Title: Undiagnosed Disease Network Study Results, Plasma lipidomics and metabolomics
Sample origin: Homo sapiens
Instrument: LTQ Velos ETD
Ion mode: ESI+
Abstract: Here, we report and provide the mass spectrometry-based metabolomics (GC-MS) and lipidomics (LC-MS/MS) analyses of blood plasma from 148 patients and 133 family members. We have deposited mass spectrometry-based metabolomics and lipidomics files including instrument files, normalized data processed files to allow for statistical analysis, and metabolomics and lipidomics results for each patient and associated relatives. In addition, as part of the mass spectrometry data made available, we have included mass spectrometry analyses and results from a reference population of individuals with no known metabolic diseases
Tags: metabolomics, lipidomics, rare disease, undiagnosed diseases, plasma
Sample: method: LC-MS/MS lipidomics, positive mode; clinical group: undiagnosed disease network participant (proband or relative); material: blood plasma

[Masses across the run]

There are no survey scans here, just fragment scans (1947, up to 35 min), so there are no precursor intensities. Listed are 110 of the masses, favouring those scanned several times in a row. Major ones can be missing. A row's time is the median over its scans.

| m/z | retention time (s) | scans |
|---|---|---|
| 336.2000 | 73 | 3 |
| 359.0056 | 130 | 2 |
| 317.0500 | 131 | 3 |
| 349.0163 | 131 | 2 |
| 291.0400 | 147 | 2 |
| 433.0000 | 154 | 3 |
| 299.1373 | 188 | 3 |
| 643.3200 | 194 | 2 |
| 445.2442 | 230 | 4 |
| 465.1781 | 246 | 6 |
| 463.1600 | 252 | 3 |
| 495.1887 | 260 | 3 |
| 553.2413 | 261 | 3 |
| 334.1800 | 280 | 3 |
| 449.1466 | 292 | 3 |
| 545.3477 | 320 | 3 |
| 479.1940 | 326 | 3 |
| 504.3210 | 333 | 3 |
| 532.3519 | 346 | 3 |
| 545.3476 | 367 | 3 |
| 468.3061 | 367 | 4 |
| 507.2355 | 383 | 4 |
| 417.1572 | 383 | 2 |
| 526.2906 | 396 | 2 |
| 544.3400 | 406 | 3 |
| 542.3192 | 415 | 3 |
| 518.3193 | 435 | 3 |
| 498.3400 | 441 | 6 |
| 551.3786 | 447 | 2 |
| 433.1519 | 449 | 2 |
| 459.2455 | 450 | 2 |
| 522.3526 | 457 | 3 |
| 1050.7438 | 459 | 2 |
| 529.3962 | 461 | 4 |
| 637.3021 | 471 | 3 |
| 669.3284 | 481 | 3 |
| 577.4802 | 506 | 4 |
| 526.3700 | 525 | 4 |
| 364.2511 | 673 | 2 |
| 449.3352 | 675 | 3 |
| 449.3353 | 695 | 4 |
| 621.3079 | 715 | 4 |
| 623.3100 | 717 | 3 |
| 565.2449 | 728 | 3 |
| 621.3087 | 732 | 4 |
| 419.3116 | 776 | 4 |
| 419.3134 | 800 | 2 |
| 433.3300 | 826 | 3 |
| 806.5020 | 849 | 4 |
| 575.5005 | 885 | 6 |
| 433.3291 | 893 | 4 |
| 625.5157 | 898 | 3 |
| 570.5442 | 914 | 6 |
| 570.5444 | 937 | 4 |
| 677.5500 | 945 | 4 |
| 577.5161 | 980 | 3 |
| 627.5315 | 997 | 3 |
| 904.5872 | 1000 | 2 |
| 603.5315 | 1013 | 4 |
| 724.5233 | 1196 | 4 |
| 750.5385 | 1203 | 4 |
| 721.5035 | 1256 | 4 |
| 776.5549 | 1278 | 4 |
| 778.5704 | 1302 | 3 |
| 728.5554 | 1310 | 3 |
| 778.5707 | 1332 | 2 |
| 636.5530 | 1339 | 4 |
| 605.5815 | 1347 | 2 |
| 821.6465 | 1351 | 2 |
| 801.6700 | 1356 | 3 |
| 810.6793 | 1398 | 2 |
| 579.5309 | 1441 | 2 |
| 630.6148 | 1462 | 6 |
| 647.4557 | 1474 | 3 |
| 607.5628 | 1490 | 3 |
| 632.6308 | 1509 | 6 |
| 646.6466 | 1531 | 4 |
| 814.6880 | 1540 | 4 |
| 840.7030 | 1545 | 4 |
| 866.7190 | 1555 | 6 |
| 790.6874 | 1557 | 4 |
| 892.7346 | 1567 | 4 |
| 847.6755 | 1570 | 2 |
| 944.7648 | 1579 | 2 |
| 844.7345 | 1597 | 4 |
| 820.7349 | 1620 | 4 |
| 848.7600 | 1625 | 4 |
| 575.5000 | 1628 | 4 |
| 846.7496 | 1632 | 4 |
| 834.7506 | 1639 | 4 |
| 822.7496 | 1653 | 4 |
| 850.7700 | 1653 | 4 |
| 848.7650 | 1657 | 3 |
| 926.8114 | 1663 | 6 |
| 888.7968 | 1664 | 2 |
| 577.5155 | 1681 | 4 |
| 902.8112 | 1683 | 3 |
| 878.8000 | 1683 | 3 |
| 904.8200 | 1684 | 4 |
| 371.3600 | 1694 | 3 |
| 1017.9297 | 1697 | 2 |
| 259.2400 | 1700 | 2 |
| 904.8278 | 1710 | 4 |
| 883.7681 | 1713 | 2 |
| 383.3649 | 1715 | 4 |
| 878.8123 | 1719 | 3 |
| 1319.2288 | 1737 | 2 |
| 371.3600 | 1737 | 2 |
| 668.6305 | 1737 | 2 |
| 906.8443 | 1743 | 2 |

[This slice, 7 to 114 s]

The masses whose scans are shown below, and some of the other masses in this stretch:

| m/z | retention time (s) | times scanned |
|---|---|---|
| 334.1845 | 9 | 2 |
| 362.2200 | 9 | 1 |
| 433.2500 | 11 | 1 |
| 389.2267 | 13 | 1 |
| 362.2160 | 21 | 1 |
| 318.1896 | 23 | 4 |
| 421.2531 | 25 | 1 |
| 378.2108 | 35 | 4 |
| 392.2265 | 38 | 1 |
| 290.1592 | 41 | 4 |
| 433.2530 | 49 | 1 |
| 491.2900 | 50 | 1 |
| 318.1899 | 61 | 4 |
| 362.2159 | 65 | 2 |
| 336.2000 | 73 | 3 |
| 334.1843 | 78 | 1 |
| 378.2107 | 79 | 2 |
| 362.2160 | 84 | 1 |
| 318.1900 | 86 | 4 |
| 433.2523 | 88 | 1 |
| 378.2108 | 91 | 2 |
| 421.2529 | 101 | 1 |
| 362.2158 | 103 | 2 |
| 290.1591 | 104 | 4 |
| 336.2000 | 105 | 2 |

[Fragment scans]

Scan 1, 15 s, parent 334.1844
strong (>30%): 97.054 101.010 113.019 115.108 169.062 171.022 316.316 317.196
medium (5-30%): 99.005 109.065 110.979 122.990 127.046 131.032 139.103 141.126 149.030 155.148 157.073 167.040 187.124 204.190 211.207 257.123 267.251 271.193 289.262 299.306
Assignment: Best ion formula, uncertain: C15H28NO7+. Some main peaks are unassigned, so the spectrum may be mixed.

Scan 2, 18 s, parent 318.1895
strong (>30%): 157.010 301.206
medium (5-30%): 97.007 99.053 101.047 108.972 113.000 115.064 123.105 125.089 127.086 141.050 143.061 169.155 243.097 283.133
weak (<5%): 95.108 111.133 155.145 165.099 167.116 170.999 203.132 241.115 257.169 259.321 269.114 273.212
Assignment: The ion is C15H28NO6+. This scan alone may not settle the call. Some main peaks are unassigned, so the spectrum may be mixed.

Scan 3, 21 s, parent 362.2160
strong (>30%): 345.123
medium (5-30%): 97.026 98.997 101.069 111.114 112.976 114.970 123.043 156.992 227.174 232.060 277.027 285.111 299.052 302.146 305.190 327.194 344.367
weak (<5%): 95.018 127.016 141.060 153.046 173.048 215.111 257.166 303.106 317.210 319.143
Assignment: Best ion formula, uncertain: C17H32NO7+. This scan alone may not settle the call. Some main peaks are unassigned, so the spectrum may be mixed.

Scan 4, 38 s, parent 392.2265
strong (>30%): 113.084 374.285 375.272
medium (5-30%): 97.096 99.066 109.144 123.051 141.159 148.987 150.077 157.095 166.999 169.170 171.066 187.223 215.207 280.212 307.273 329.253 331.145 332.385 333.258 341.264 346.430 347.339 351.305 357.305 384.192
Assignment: Fragments with one fitting formula: 171.066 C9H7N4+, 169.170 C10H21N2+, 150.077 C6H8N5+.

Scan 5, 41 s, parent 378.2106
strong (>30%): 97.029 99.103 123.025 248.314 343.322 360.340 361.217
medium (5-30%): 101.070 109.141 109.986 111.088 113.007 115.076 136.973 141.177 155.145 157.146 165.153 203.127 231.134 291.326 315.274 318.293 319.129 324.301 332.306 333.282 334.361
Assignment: Best ion formula, uncertain: C17H32NO8+. This scan alone may not settle the call. Some main peaks are unassigned, so the spectrum may be mixed.

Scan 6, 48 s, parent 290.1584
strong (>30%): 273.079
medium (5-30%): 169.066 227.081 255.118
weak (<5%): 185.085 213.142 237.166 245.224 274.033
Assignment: The ion is C13H24NO6+. This scan alone may not settle the call. Some main peaks are unassigned, so the spectrum may be mixed.

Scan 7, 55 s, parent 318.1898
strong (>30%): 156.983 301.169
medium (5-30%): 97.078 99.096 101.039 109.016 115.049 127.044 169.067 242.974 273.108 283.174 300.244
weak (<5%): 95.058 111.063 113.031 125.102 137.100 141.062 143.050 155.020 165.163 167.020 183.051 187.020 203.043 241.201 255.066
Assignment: The ion is C15H28NO6+. This scan alone may not settle the call. Some main peaks are unassigned, so the spectrum may be mixed.

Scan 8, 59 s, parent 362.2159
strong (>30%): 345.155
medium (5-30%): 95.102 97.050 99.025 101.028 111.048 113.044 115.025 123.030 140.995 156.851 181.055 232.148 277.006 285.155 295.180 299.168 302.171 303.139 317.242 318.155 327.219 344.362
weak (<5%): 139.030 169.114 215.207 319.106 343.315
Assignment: The ion is C17H32NO7+. This scan alone may not settle the call. Some main peaks are unassigned, so the spectrum may be mixed.

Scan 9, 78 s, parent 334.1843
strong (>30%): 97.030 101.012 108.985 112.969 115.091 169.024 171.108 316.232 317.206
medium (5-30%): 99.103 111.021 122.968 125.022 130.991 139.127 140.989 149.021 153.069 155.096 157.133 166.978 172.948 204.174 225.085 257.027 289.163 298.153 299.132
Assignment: Fragments with one fitting formula: 157.133 C8H17N2O+.

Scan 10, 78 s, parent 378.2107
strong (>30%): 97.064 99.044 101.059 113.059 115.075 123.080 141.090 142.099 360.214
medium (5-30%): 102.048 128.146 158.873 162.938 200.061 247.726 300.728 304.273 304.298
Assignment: Best ion formula, uncertain: C17H32NO8+. This spectrum alone may not be enough to confirm it.
Peak assignments:
97.064 C6H9O+
99.044 C5H7O2+
101.059 C5H9O2+
113.059 C6H9O2+
115.075 C6H11O2+
123.080 C8H11O+
141.090 C8H13O2+

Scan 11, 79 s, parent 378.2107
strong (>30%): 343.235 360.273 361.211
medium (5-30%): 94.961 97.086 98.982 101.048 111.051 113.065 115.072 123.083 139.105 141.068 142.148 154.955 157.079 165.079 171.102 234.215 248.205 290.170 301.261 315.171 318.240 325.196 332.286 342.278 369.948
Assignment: Best ion formula, uncertain: C17H32NO8+. This scan alone may not settle the call. Some main peaks are unassigned, so the spectrum may be mixed.

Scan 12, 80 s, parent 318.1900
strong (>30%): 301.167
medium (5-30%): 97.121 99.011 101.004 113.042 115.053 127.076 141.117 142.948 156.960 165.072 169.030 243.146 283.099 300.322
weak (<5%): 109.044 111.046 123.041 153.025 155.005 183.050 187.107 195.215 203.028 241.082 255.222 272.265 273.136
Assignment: Best ion formula, uncertain: C15H28NO6+. This scan alone may not settle the call.

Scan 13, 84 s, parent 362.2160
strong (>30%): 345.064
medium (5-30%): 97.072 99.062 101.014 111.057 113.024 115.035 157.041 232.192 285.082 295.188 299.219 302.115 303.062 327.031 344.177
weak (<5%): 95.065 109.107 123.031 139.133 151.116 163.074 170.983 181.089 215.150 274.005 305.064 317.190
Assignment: Best ion formula, uncertain: C17H32NO7+. This scan alone may not settle the call. Some main peaks are unassigned, so the spectrum may be mixed.

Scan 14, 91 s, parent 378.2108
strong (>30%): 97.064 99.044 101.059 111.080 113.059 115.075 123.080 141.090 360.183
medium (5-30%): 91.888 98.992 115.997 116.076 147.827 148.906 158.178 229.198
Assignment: Best ion formula, uncertain: C17H32NO8+. This scan alone may not settle the call.
Peak assignments:
97.064 C6H9O+
99.044 C5H7O2+
101.059 C5H9O2+
111.080 C7H11O+
113.059 C6H9O2+
115.075 C6H11O2+
115.997 C3H2NO4+
123.080 C8H11O+
141.090 C8H13O2+

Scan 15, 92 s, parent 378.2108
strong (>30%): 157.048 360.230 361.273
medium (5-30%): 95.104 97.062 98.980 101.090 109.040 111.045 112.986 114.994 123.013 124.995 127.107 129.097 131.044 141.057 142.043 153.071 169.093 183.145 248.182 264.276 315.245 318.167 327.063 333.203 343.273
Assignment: Best ion formula, uncertain: C17H32NO8+. This scan alone may not settle the call. Some main peaks are unassigned, so the spectrum may be mixed.

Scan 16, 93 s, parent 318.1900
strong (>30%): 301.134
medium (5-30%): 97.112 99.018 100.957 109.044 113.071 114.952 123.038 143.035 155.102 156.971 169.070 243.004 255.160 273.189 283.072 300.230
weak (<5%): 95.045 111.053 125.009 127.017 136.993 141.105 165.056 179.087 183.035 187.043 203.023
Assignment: The ion is C15H28NO6+. This scan alone may not settle the call. Some main peaks are unassigned, so the spectrum may be mixed.

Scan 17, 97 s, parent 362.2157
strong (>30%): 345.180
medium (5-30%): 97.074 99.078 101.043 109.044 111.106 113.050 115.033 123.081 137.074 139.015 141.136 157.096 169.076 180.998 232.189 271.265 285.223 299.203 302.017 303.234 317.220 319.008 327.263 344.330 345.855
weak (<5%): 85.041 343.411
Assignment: The ion is C17H32NO7+. This scan alone may not settle the call. Some main peaks are unassigned, so the spectrum may be mixed.

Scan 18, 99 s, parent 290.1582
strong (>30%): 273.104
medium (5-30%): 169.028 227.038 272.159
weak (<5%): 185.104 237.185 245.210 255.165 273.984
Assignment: The ion is C13H24NO6+. This scan alone may not settle the call. Some main peaks are unassigned, so the spectrum may be mixed.

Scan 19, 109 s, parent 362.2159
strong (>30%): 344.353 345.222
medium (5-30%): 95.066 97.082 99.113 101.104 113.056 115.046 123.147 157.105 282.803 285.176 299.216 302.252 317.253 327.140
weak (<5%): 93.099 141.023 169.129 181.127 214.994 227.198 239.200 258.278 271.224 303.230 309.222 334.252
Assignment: The ion is C17H32NO7+. This scan alone may not settle the call. Some main peaks are unassigned, so the spectrum may be mixed.

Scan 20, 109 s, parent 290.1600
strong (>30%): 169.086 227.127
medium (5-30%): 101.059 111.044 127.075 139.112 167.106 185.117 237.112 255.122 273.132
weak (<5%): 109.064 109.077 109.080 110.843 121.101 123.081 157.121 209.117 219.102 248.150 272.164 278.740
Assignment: Fragments with one fitting formula: 167.106 C10H15O2+, 139.112 C9H15O+, 127.075 C7H11O2+, 111.044 C6H7O2+, 101.059 C5H9O2+.

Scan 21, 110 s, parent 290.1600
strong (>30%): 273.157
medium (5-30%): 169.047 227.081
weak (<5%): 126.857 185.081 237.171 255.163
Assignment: No annotation.

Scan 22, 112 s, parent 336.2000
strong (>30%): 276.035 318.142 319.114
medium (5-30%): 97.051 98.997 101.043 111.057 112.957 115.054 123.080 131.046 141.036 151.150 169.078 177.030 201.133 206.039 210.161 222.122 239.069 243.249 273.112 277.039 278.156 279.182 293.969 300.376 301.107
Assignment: Fragments with one fitting formula: 123.080 C8H11O+, 115.054 C9H7+, 97.051 C3H5N4+.

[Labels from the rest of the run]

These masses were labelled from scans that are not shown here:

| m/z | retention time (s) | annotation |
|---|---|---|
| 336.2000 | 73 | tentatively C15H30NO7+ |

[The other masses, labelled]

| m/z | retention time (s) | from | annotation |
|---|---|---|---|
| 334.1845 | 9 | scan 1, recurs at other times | tentatively C15H28NO7+ (the spectrum may be mixed) (perhaps background, or a peak's tail) |
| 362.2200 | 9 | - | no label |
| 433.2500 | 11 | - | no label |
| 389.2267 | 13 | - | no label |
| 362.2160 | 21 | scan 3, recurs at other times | tentatively C17H32NO7+ (the spectrum may be mixed) (perhaps background, or a peak's tail) |
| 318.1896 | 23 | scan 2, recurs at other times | probably C15H28NO6+ (the spectrum may be mixed) (perhaps background, or a peak's tail) |
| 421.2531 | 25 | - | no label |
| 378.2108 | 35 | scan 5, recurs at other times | tentatively C17H32NO8+ (the spectrum may be mixed) (perhaps background, or a peak's tail) |
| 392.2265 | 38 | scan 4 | no label |
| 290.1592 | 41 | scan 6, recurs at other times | probably C13H24NO6+ (the spectrum may be mixed) (perhaps background, or a peak's tail) |
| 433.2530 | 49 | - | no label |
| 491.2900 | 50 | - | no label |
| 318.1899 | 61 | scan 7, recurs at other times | probably C15H28NO6+ (the spectrum may be mixed) (perhaps background, or a peak's tail) |
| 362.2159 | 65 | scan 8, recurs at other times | probably C17H32NO7+ (the spectrum may be mixed) (perhaps background, or a peak's tail) |
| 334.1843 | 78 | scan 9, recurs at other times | no label (perhaps background, or a peak's tail) |
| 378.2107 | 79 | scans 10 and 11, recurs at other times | tentatively C17H32NO8+ (perhaps background, or a peak's tail) |
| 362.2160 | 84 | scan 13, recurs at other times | tentatively C17H32NO7+ (the spectrum may be mixed) (perhaps background, or a peak's tail) |
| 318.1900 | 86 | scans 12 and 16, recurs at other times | tentatively C15H28NO6+ (perhaps background, or a peak's tail) |
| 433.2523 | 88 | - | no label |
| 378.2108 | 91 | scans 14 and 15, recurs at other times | tentatively C17H32NO8+ (perhaps background, or a peak's tail) |
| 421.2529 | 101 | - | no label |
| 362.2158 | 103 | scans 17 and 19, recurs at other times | probably C17H32NO7+ (the spectrum may be mixed) (perhaps background, or a peak's tail) |
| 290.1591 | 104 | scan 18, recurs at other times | probably C13H24NO6+ (the spectrum may be mixed) (perhaps background, or a peak's tail) |
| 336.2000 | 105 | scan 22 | no label |